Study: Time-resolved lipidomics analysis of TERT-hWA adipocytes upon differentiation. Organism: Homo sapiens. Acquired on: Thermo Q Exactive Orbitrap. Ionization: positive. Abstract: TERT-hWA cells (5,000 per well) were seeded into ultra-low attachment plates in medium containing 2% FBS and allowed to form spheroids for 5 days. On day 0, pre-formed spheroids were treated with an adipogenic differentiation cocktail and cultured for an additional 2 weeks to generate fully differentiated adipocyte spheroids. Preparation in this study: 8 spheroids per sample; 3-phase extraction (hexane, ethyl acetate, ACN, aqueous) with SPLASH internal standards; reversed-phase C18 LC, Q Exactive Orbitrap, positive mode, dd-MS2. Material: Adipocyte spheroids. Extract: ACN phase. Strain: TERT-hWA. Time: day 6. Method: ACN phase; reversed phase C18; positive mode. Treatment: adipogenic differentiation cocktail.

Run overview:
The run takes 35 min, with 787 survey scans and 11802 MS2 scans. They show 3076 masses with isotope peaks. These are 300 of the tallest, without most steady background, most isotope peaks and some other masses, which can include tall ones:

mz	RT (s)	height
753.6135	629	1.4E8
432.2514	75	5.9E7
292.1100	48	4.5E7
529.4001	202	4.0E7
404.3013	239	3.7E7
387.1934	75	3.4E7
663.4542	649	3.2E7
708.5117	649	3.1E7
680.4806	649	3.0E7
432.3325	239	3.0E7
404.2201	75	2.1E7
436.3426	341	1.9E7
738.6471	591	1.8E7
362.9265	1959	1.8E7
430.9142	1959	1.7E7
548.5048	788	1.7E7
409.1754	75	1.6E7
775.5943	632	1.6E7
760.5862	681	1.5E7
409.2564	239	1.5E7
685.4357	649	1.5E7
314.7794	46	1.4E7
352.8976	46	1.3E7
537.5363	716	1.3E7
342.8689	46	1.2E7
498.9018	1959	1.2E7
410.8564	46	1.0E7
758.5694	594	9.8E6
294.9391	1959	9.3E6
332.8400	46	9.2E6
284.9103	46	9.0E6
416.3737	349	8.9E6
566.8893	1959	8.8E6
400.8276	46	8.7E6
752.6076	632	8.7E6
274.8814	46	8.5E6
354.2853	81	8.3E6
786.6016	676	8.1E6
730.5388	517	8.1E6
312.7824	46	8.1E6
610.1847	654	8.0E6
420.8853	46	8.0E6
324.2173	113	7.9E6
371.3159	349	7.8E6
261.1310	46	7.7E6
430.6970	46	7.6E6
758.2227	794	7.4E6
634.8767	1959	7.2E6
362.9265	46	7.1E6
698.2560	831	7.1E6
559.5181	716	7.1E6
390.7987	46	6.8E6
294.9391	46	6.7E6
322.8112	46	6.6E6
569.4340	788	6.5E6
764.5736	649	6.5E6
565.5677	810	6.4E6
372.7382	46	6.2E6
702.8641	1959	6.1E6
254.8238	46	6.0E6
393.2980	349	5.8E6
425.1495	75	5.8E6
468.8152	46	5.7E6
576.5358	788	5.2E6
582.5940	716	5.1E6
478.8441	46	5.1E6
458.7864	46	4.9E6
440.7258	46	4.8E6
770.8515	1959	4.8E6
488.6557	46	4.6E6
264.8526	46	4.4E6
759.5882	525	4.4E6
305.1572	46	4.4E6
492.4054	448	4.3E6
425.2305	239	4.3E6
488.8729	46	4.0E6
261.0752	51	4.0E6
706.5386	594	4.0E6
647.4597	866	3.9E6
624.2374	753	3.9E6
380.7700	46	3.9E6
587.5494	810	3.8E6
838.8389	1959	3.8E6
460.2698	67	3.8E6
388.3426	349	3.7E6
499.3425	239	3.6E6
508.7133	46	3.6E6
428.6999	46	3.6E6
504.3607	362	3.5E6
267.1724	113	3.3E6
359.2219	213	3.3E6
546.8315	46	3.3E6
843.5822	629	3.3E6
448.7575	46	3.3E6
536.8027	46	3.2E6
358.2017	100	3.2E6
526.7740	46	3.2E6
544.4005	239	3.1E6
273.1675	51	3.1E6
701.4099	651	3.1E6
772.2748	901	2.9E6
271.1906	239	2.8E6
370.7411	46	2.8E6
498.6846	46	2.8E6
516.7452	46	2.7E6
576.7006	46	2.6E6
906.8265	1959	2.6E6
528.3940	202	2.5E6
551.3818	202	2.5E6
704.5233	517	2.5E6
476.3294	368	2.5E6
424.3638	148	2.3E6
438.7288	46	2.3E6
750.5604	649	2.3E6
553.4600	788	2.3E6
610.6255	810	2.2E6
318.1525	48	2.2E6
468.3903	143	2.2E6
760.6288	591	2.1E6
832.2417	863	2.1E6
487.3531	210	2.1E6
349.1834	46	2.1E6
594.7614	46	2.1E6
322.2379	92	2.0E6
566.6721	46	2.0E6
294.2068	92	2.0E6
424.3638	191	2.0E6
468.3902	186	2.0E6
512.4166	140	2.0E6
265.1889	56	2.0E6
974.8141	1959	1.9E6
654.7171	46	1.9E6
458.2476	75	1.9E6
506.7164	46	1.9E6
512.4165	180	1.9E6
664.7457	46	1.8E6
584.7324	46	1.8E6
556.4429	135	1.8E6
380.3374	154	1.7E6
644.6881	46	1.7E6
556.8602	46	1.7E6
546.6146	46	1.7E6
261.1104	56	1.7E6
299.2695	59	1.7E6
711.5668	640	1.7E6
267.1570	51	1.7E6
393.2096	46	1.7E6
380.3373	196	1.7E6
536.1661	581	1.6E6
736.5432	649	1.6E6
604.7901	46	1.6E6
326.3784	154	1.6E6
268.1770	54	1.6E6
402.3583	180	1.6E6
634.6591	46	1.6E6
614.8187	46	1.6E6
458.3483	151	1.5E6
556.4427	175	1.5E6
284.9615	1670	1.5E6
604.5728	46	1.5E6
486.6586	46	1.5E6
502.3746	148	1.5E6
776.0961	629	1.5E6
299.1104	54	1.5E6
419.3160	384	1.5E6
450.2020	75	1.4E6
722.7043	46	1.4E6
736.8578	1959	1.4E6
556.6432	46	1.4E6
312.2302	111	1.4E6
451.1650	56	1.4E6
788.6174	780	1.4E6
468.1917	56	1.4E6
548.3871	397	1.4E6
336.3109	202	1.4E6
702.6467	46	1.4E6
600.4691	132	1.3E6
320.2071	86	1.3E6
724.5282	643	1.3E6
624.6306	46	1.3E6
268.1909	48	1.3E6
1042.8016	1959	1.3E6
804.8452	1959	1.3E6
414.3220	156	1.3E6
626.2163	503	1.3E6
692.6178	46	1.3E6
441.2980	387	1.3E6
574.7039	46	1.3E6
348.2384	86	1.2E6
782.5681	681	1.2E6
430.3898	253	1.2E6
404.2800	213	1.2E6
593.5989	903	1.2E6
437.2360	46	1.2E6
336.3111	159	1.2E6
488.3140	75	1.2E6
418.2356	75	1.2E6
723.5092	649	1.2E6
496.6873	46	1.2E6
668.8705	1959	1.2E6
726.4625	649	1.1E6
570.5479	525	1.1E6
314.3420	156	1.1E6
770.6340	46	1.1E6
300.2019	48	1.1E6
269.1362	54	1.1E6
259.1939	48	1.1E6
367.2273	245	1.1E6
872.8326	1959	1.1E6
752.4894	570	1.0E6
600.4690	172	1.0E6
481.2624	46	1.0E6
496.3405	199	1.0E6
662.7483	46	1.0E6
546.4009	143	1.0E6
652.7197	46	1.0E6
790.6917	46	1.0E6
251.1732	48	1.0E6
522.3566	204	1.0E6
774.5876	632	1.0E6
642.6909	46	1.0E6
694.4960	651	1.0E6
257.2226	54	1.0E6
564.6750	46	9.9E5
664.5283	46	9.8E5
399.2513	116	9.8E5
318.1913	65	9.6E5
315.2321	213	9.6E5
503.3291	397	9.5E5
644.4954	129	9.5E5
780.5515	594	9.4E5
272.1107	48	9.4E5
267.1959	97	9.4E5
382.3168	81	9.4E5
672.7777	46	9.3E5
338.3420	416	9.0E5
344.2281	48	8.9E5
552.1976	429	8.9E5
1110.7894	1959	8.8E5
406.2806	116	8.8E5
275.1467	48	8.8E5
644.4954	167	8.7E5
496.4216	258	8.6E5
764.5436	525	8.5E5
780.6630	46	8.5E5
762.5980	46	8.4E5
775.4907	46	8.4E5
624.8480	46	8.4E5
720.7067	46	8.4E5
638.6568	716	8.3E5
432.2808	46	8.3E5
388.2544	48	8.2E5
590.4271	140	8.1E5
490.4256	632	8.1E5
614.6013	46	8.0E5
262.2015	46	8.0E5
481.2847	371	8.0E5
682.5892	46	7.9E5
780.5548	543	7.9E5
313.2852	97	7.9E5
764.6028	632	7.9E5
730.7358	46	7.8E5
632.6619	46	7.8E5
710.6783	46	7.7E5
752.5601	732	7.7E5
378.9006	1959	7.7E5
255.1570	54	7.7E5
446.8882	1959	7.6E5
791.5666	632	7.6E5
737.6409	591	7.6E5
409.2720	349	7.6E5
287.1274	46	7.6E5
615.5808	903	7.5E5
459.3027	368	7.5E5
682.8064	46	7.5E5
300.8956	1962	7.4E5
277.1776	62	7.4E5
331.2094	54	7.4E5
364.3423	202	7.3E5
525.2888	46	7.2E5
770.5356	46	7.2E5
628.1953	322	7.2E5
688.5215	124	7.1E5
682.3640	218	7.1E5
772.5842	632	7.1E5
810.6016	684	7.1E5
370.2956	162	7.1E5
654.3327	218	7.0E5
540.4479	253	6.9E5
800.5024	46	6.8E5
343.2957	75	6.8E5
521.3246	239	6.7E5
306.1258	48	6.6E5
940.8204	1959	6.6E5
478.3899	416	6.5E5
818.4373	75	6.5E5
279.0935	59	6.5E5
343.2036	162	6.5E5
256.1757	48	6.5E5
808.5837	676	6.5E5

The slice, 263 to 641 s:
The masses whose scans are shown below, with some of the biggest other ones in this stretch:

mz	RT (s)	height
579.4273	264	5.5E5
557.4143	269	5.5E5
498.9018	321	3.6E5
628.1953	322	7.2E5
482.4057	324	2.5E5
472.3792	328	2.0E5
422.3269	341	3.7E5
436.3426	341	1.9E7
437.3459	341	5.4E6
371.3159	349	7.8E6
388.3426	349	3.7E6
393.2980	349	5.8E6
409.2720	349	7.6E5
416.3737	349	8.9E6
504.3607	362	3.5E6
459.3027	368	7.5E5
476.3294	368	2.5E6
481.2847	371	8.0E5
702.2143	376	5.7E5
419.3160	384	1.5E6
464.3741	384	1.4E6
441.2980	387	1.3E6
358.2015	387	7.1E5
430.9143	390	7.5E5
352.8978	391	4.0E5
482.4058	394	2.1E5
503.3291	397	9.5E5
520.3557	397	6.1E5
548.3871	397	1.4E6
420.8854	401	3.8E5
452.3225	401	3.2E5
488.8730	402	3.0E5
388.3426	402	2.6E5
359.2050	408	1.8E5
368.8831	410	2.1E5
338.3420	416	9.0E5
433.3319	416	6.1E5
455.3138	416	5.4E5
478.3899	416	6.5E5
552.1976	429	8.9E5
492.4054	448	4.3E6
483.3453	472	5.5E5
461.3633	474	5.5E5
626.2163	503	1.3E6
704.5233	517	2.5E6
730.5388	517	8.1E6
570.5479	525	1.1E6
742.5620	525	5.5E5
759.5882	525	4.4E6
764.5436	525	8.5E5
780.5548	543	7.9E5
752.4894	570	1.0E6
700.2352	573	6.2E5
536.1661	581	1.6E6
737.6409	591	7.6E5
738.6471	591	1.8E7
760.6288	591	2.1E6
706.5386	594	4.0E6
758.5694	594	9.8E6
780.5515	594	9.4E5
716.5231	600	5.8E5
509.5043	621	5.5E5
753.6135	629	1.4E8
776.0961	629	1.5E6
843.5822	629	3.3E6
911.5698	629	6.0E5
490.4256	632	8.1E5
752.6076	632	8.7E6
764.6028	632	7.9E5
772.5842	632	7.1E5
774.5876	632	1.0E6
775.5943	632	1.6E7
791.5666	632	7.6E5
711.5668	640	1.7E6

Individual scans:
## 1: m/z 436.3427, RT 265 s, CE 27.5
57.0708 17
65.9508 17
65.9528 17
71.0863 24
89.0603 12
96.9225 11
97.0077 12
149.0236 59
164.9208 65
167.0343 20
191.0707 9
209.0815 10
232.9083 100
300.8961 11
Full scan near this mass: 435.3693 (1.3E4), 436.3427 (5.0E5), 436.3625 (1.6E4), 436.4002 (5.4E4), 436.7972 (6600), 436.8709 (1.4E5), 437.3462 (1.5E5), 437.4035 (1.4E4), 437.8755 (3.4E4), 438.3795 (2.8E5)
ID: Composition C26H46NO4+; not identified further. A better scan would help confirm this. Some main peaks are unassigned, so the spectrum may be mixed.

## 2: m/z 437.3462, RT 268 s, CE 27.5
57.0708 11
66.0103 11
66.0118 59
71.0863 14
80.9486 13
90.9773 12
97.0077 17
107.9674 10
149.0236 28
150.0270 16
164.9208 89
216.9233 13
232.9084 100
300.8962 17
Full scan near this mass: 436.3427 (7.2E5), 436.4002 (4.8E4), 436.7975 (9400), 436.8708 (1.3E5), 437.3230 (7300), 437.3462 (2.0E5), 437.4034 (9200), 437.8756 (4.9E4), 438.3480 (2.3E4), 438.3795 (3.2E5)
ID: Composition C26H46NO4+; not identified further. What was isolated is the M+1 isotope of that ion.

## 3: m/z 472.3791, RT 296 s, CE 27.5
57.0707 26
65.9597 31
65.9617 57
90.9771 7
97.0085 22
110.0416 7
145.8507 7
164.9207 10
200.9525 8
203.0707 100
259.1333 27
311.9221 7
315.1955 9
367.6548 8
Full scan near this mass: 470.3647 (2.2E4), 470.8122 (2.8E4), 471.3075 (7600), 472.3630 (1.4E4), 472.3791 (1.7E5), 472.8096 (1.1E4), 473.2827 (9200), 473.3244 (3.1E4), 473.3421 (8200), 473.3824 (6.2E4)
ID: Best ion formula, uncertain: C30H50NO3+. A better scan would help confirm this.
Fragment ions:
  315.1955 C20H27O3+
  259.1333 C16H19O3+
  203.0707 C12H11O3+
  57.0707 C4H9+

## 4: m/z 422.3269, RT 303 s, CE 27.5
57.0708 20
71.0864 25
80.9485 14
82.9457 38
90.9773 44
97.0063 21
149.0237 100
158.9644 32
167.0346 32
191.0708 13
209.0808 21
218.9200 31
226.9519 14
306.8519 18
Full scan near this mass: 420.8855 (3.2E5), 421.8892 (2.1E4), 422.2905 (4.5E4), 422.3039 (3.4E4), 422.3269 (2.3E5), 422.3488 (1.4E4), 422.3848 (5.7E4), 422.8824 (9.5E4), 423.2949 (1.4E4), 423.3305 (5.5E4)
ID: C25H44NO4+; most likely C25H40O4 as [M+NH4]+. No structure assigned. Likely class: Benzene and substituted derivatives.
Fragment ions:
  209.0808 C11H13O4+
  191.0708 C11H11O3+
  167.0346 C8H7O4+
  149.0237 C8H5O3+
  71.0864 C5H11+
  57.0708 C4H9+
Structure candidates for C25H40O4 [M+NH4]+, most likely first:
  4% 3-O-nonyl 1-O-octyl benzene-1,3-dicarboxylate, CCCCCCCCCOC(=O)c1cccc(C(=O)OCCCCCCCC)c1
  4% 1-O-propyl 3-O-tetradecyl benzene-1,3-dicarboxylate, CCCCCCCCCCCCCCOC(=O)c1cccc(C(=O)OCCC)c1
  4% 1-O-propyl 4-O-tetradecyl benzene-1,4-dicarboxylate, CCCCCCCCCCCCCCOC(=O)c1ccc(C(=O)OCCC)cc1
  88% not listed

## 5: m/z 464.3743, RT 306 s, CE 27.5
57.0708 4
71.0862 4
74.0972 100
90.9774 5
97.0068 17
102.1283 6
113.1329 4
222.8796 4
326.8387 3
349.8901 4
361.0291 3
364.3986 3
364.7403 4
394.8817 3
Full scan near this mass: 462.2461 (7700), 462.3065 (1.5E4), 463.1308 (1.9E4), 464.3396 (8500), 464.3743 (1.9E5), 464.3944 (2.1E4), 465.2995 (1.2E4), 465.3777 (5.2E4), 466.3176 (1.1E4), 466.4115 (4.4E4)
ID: Composition C28H50NO4+; not identified further. A better scan would help confirm this.
Fragment ions:
  71.0862 C5H11+
  57.0708 C4H9+

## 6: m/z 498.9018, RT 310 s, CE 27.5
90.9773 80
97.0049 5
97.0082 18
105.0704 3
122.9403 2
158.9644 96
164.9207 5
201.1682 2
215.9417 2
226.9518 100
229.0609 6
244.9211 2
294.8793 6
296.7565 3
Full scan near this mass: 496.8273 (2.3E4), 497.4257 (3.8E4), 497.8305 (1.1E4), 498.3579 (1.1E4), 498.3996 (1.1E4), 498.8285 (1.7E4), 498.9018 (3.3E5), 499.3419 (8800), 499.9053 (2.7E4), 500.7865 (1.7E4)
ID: Reads as salt cluster ion.

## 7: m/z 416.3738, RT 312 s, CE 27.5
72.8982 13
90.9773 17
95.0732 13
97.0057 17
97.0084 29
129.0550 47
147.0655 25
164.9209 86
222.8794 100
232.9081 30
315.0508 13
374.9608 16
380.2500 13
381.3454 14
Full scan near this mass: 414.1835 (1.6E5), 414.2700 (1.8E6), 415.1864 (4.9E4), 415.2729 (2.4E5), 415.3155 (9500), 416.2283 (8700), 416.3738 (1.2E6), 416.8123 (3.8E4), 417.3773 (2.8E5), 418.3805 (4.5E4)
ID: Best ion formula, uncertain: C24H50NO4+. A better scan would help confirm this. Some main peaks are unassigned, so the spectrum may be mixed.

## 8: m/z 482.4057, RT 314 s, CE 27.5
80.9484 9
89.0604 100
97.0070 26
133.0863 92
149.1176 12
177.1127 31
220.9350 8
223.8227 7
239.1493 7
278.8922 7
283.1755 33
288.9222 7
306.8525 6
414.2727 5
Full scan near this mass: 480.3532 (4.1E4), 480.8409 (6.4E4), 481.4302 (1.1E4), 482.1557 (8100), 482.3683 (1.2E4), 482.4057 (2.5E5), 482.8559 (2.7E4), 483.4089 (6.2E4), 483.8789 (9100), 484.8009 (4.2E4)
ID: C25H56NO7+; most likely C25H52O7 as [M+NH4]+. No structure assigned. Likely class: Organooxygen compounds.
Fragment ions:
  283.1755 C12H27O7+
  239.1493 C10H23O6+
  149.1176 C7H17O3+
Structure candidates for C25H52O7 [M+NH4]+, most likely first:
  27% CCCCCCCCCCCCCOCCOCCOCCOCCOCCOCCO
  8% CCCCCCCCCCCC(C)OCCOCCOCCOCCOCCOCCO (in silico)
  65% not listed

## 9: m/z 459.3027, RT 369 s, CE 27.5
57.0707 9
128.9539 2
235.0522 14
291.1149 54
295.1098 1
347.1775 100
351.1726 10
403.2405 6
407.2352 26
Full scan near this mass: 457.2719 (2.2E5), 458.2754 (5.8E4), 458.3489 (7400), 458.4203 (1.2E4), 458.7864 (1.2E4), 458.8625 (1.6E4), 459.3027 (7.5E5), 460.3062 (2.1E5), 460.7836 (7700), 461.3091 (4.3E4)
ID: [M+H]+ of C28H43O3P; best candidate, uncertain: bis(2,4-ditert-butylphenyl) hydrogen phosphite, CC(C)(C)c1ccc(OP(O)Oc2ccc(C(C)(C)C)cc2C(C)(C)C)c(C(C)(C)C)c1.
Fragment ions:
  403.2405 C24H36O3P+ loss of C4H8
  347.1775 C20H28O3P+
  291.1149 C16H20O3P+
  235.0522 C12H12O3P+
  57.0707 C4H9+
Structure candidates for C28H43O3P [M+H]+, most likely first:
  60% bis(2,4-ditert-butylphenyl) hydrogen phosphite, CC(C)(C)c1ccc(OP(O)Oc2ccc(C(C)(C)C)cc2C(C)(C)C)c(C(C)(C)C)c1
  40% not listed

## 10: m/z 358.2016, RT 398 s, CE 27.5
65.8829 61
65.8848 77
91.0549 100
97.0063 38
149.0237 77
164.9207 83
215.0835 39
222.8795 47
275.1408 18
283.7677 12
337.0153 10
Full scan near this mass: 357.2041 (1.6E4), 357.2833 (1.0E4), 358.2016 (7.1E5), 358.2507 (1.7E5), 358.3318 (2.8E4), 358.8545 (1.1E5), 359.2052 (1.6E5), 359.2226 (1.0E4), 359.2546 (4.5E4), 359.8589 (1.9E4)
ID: Best ion formula, uncertain: C21H28NO4+. A better scan would help confirm this. Some main peaks are unassigned, so the spectrum may be mixed.

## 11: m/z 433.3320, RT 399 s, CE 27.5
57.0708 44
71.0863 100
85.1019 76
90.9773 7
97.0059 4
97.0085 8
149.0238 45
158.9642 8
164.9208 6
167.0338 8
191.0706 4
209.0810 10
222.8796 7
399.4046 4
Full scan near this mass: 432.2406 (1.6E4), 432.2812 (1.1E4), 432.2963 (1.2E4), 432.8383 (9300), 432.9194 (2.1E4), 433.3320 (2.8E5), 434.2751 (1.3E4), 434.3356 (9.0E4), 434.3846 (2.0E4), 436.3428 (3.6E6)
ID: C27H45O4+; most likely C27H44O4 as [M+H]+. No structure assigned. Likely class: Benzene and substituted derivatives.
Fragment ions:
  209.0810 C11H13O4+
  191.0706 C11H11O3+
  167.0338 C8H7O4+
  149.0238 C8H5O3+
  85.1019 C6H13+
  71.0863 C5H11+
  57.0708 C4H9+
Structure candidates for C27H44O4 [M+H]+, most likely first:
  14% CC(C)CCCCCCCOC(=O)c1ccccc1C(=O)OCCCCCCC(C)C
  9% 2-O-decyl 1-O-nonyl benzene-1,2-dicarboxylate, CCCCCCCCCCOC(=O)c1ccccc1C(=O)OCCCCCCCCC
  77% not listed

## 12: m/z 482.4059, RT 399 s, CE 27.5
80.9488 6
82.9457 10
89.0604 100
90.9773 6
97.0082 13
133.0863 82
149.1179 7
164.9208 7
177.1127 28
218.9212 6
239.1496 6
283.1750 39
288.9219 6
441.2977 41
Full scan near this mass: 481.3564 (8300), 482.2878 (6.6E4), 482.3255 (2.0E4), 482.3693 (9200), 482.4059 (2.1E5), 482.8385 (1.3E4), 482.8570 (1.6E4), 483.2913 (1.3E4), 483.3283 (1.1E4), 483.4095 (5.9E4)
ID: C25H56NO7+; most likely C25H52O7 as [M+NH4]+. No structure assigned. Likely class: Organooxygen compounds.
Fragment ions:
  283.1750 C12H27O7+
  239.1496 C10H23O6+
  149.1179 C7H17O3+
Structure candidates for C25H52O7 [M+NH4]+, most likely first:
  27% CCCCCCCCCCCCCOCCOCCOCCOCCOCCOCCO
  8% CCCCCCCCCCCC(C)OCCOCCOCCOCCOCCOCCO (in silico)
  65% not listed

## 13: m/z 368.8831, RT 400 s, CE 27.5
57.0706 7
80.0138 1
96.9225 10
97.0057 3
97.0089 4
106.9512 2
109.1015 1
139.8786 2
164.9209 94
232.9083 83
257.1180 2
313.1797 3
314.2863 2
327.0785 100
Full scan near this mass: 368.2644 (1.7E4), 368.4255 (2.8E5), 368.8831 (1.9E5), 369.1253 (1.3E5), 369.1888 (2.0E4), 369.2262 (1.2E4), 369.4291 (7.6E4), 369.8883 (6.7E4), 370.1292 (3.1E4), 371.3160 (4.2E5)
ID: Reads as inorganic or metal-containing ion. The spectrum may be mixed.

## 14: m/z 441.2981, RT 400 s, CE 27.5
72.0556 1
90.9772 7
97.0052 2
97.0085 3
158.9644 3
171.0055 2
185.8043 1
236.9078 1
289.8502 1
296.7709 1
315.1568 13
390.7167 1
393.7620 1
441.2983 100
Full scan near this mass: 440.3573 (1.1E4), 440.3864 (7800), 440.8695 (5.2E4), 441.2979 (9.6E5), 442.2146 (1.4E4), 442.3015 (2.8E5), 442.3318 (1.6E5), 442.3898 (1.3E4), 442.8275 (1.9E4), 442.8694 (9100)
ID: [M+Na]+ of C26H42O4; probably Diisononyl phthalate, CC(C)CCCCCCOC(=O)c1ccccc1C(=O)OCCCCCCC(C)C or a near isomer.
Fragment ions:
  441.2983 precursor
  315.1568 C17H24NaO4+

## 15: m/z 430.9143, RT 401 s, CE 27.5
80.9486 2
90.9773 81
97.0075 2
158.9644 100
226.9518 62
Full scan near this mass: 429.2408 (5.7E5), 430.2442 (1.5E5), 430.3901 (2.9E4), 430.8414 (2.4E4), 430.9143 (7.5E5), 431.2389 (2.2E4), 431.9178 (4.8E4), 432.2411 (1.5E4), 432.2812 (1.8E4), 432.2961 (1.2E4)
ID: Reads as salt cluster ion.

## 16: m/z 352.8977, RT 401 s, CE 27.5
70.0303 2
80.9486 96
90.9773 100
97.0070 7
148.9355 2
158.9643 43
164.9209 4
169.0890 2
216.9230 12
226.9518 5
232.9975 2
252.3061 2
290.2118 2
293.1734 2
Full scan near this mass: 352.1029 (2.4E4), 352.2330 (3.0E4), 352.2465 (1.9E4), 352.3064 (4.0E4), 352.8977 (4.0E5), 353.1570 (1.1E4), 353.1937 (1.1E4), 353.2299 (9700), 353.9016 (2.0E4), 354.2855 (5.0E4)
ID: Reads as inorganic or metal-containing ion.

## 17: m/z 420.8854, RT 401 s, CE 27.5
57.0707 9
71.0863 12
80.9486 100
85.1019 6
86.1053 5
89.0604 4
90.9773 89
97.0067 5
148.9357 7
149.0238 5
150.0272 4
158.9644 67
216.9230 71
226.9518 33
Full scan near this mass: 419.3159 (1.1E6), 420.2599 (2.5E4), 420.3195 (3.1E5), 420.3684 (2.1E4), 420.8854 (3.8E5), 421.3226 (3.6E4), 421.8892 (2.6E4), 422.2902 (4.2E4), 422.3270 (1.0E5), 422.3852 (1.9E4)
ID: Reads as inorganic or metal-containing ion.

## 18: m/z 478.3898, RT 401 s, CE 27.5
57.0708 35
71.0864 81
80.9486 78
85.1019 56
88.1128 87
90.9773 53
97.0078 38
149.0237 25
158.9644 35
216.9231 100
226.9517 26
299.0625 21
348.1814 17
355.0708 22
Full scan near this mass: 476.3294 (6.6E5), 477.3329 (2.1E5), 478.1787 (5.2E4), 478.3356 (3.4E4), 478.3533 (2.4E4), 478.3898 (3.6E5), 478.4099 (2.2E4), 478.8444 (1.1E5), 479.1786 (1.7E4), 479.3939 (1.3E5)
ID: Best ion formula, uncertain: C29H52NO4+. A better scan would help confirm this. Some main peaks are unassigned, so the spectrum may be mixed.

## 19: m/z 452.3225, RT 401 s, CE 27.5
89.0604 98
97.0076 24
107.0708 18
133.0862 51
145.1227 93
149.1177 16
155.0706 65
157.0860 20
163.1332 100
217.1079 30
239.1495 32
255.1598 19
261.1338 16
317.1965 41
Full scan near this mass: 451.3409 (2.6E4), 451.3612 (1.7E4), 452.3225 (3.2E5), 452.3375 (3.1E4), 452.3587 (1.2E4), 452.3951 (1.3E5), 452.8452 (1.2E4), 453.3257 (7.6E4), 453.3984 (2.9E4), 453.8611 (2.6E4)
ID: Likely Bis[2-(2-butoxyethoxy)ethyl] hexandioate, CCCCOCCOCCOC(=O)CCCCC(=O)OCCOCCOCCCC (C22H42O8, [M+NH4]+).
Fragment ions:
  239.1495 C10H23O6+
  217.1079 C10H17O5+
  163.1332 C8H19O3+
  157.0860 C8H13O3+
  155.0706 C8H11O3+
  149.1177 C7H17O3+
  145.1227 C8H17O2+
  133.0862 C6H13O3+
  107.0708 C4H11O3+
  89.0604 C4H9O2+
Structure candidates for C22H42O8 [M+NH4]+, most likely first:
  71% Bis[2-(2-butoxyethoxy)ethyl] hexandioate, CCCCOCCOCCOC(=O)CCCCC(=O)OCCOCCOCCCC
  29% not listed

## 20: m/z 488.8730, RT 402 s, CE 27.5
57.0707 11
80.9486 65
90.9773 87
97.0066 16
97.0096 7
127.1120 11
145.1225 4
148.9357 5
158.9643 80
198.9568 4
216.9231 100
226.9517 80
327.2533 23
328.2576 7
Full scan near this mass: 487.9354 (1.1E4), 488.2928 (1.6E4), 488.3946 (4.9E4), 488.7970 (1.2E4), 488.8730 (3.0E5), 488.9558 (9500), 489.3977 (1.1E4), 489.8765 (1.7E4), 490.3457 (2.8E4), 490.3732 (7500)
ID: Reads as inorganic or metal-containing ion.

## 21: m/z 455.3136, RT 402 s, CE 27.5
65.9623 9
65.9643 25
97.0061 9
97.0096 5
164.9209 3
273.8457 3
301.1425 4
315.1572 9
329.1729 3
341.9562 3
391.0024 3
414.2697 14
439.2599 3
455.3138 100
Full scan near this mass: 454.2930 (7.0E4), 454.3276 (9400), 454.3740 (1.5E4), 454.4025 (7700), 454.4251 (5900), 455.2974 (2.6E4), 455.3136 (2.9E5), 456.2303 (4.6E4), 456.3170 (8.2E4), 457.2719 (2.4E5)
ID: Appears at about the same time as scan 11, and together they fit one molecule, C27H44O4, as [M+H]+ there and [M+Na]+ here. So this ion is probably C27H44NaO4+.

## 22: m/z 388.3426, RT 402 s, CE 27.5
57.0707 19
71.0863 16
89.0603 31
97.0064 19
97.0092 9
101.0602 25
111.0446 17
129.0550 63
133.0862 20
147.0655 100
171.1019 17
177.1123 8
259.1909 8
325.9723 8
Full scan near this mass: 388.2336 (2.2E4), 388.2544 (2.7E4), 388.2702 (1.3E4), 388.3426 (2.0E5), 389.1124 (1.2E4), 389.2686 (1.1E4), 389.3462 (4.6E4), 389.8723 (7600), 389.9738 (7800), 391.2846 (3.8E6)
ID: Likely Di(2-ethylhexyl) adipate, CCCCC(CC)COC(=O)CCCCC(=O)OCC(CC)CCCC (C22H42O4, [M+NH4]+).
Fragment ions:
  259.1909 C14H27O4+
  171.1019 C9H15O3+
  147.0655 C6H11O4+
  129.0550 C6H9O3+
  111.0446 C6H7O2+
  101.0602 C5H9O2+
  71.0863 C5H11+
  57.0707 C4H9+
Structure candidates for C22H42O4 [M+NH4]+, most likely first:
  89% Di(2-ethylhexyl) adipate, CCCCC(CC)COC(=O)CCCCC(=O)OCC(CC)CCCC
  11% not listed

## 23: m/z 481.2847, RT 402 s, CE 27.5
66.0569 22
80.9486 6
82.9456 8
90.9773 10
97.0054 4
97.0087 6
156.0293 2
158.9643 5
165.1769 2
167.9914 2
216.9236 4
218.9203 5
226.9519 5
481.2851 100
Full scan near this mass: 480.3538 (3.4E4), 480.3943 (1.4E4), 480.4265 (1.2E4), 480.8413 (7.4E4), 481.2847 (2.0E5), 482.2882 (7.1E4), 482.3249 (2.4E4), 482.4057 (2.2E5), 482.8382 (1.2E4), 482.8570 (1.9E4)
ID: This mass peaks at the same time as that of scan 9, and the two masses fit one molecule, C28H43O3P, as [M+H]+ there and [M+Na]+ here. The ion is then C28H43NaO3P+.

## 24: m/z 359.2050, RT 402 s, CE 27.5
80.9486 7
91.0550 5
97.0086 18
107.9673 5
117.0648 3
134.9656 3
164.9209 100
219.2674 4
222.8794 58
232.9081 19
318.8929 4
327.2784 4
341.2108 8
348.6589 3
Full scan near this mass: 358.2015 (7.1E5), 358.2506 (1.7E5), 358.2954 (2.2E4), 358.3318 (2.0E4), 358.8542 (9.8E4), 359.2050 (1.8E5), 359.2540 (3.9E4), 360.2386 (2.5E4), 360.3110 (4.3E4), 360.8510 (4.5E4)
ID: Best ion formula, uncertain: C21H28NO4+. What was isolated is the M+1 isotope of that ion.

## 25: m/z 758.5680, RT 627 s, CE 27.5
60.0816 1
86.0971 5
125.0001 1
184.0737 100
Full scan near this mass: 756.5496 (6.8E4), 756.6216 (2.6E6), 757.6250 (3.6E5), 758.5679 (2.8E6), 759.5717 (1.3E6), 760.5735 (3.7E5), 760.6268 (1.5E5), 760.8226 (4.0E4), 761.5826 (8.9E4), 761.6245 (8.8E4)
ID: [M+H]+ of PC 34:2, C42H80NO8P.
Fragment ions:
  184.0737 C5H15NO4P+
  86.0971 C5H12N+

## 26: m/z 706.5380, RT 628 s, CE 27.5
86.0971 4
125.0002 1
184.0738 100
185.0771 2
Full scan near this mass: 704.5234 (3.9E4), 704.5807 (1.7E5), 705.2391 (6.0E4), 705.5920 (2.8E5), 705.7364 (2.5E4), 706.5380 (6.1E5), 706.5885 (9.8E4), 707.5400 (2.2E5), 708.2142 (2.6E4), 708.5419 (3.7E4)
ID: C38H77NO8P+; most likely C38H76NO8P as [M+H]+. No structure assigned.
Fragment ions:
  184.0738 C5H15NO4P+

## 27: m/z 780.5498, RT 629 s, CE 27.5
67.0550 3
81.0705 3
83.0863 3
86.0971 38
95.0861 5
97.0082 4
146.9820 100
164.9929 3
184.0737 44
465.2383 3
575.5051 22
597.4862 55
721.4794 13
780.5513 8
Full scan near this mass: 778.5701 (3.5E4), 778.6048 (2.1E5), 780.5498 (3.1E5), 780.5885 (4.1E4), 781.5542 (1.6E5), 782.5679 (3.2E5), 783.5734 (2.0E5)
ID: Appears at about the same time as scan 25, and the two masses fit one molecule, C42H80NO8P, as [M+H]+ there and [M+Na]+ here. So this ion is probably C42H80NNaO8P+.
Fragment ions:
  780.5513 precursor
  721.4794 C39H71NaO8P+ loss of C3H9N
  575.5051 C37H67O4+
  146.9820 C2H5NaO4P+
  95.0861 C7H11+
  86.0971 C5H12N+

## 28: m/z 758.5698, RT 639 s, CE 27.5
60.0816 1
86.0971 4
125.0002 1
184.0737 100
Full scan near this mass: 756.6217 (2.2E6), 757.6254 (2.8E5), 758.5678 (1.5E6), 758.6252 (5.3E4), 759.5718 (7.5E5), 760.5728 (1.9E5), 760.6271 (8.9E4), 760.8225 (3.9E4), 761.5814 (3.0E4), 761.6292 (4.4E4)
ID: [M+H]+ of PC 34:2, C42H80NO8P.
Fragment ions:
  184.0737 C5H15NO4P+
  86.0971 C5H12N+

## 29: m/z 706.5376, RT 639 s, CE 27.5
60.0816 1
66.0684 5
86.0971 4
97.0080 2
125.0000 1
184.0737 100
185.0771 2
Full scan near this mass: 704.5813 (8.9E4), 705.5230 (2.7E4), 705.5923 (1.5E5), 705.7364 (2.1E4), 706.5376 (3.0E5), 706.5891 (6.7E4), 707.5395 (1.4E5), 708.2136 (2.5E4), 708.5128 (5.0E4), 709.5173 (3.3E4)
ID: Lipid: PC 30:0 (C38H76NO8P, [M+H]+).
Fragment ions:
  184.0737 C5H15NO4P+
  86.0971 C5H12N+

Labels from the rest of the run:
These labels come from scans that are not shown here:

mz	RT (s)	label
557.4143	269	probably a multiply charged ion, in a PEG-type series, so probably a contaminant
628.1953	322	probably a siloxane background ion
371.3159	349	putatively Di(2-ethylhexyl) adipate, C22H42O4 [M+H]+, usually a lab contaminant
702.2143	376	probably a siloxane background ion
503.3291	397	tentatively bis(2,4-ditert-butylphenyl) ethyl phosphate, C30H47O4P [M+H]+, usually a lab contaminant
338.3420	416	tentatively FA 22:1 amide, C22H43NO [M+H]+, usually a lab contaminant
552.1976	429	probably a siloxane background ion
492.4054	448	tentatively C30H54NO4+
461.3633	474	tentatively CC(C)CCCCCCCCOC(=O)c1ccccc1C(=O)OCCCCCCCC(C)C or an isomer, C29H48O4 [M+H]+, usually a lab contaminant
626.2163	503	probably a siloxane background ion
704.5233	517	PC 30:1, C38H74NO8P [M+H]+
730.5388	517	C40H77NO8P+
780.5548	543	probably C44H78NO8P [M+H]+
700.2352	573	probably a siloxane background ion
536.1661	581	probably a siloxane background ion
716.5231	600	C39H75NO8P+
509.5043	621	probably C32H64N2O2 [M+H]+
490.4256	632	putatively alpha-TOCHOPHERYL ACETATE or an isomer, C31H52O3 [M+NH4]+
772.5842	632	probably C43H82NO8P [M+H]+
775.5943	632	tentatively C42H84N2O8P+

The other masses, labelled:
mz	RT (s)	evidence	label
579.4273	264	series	likely an ethoxylated polymer, one of a series 44.026 Da apart in neutral mass
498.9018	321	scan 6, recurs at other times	probably a salt cluster ion (perhaps background, or a peak's tail)
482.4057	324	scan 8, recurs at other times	probably C25H52O7 [M+NH4]+ (perhaps background, or a peak's tail)
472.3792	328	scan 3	tentatively C30H50NO3+
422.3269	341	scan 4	probably C25H40O4 [M+NH4]+
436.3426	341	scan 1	probably C26H46NO4+ (the spectrum may be mixed)
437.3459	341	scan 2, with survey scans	probably an isotope peak of 436.3426
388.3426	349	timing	probably [M+NH4]+ of the molecule that gives 371.3159 (putatively Di(2-ethylhexyl) adipate), usually a lab contaminant
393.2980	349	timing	probably [M+Na]+ of the molecule that gives 371.3159 (putatively Di(2-ethylhexyl) adipate), usually a lab contaminant
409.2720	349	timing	probably [M+K]+ of the molecule that gives 371.3159 (putatively Di(2-ethylhexyl) adipate), usually a lab contaminant
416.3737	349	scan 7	tentatively C24H50NO4+ (the spectrum may be mixed)
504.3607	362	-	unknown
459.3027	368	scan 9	tentatively bis(2,4-ditert-butylphenyl) hydrogen phosphite, C28H43O3P [M+H]+, usually a lab contaminant
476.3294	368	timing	probably [M+NH4]+ of the molecule that gives 459.3027 (C28H43O3P), usually a lab contaminant
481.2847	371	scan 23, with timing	probably [M+Na]+ of the molecule that gives 459.3027 (C28H43O3P), usually a lab contaminant
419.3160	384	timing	probably [M+H]+ of the molecule that gives 441.2980 (likely Diisononyl phthalate or an isomer), usually a lab contaminant
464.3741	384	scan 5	probably C28H50NO4+
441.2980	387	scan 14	likely Diisononyl phthalate or an isomer, C26H42O4 [M+Na]+, usually a lab contaminant
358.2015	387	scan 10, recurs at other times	tentatively C21H28NO4+ (the spectrum may be mixed) (perhaps background, or a peak's tail)
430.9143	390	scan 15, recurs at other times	probably a salt cluster ion (perhaps background, or a peak's tail)
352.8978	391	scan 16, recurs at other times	probably an inorganic or metal-containing ion (perhaps background, or a peak's tail)
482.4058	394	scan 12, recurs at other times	probably C25H52O7 [M+NH4]+ (perhaps background, or a peak's tail)
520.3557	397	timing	probably [M+NH4]+ of the molecule that gives 503.3291 (tentatively bis(2,4-ditert-butylphenyl) ethyl phosphate), usually a lab contaminant
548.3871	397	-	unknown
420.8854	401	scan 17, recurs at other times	probably an inorganic or metal-containing ion (perhaps background, or a peak's tail)
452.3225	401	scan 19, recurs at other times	likely Bis[2-(2-butoxyethoxy)ethyl] hexandioate, C22H42O8 [M+NH4]+, usually a lab contaminant (perhaps background, or a peak's tail)
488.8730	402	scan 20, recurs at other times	probably an inorganic or metal-containing ion (perhaps background, or a peak's tail)
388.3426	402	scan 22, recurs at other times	likely Di(2-ethylhexyl) adipate, C22H42O4 [M+NH4]+, usually a lab contaminant (perhaps background, or a peak's tail)
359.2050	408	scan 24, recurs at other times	perhaps an isotope peak of C21H28NO4+ (perhaps background, or a peak's tail)
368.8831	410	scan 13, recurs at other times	probably an inorganic or metal-containing ion (perhaps background, or a peak's tail)
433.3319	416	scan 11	probably C27H44O4 [M+H]+
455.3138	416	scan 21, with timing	probably [M+Na]+ of the molecule that gives 433.3319 (C27H44O4)
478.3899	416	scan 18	tentatively C29H52NO4+ (the spectrum may be mixed)
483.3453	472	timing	probably [M+Na]+ of the molecule that gives 461.3633 (C29H48O4), usually a lab contaminant
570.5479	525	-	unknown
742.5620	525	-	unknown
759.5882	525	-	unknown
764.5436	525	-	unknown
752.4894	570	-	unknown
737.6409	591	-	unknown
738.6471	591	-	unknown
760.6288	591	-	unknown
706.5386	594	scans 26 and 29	PC 30:0, C38H76NO8P [M+H]+
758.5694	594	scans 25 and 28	PC 34:2, C42H80NO8P [M+H]+
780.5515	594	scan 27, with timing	probably [M+Na]+ of the molecule that gives 758.5694 (PC 34:2)
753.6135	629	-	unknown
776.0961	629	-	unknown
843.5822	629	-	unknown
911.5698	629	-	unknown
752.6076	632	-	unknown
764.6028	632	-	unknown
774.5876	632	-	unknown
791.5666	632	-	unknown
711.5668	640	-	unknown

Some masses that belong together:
- At 349 s, 4 masses probably come from one molecule, putatively Di(2-ethylhexyl) adipate (C22H42O4), usually a lab contaminant: 371.3159 [M+H]+, 393.2980 [M+Na]+, 388.3426 [M+NH4]+ and 409.2720 [M+K]+.
- At 368 s, 3 masses probably come from one molecule, tentatively bis(2,4-ditert-butylphenyl) hydrogen phosphite (C28H43O3P), usually a lab contaminant: 459.3027 [M+H]+, 481.2847 [M+Na]+ and 476.3294 [M+NH4]+.
- At 387 s, 2 masses probably come from one molecule, likely Diisononyl phthalate or an isomer (C26H42O4), usually a lab contaminant: 441.2980 [M+Na]+ and 419.3160 [M+H]+.
- At 397 s, 2 masses probably come from one molecule, tentatively bis(2,4-ditert-butylphenyl) ethyl phosphate (C30H47O4P), usually a lab contaminant: 503.3291 [M+H]+ and 520.3557 [M+NH4]+.
- At 416 s, 2 masses probably come from one molecule, C27H44O4: 433.3319 [M+H]+ and 455.3138 [M+Na]+.
- At 474 s, 2 masses probably come from one molecule, tentatively CC(C)CCCCCCCCOC(=O)c1ccccc1C(=O)OCCCCCCCC(C)C or an isomer (C29H48O4), usually a lab contaminant: 461.3633 [M+H]+ and 483.3453 [M+Na]+.
- At 594 s, 2 masses probably come from one molecule, PC 34:2 (C42H80NO8P): 758.5694 [M+H]+ and 780.5515 [M+Na]+.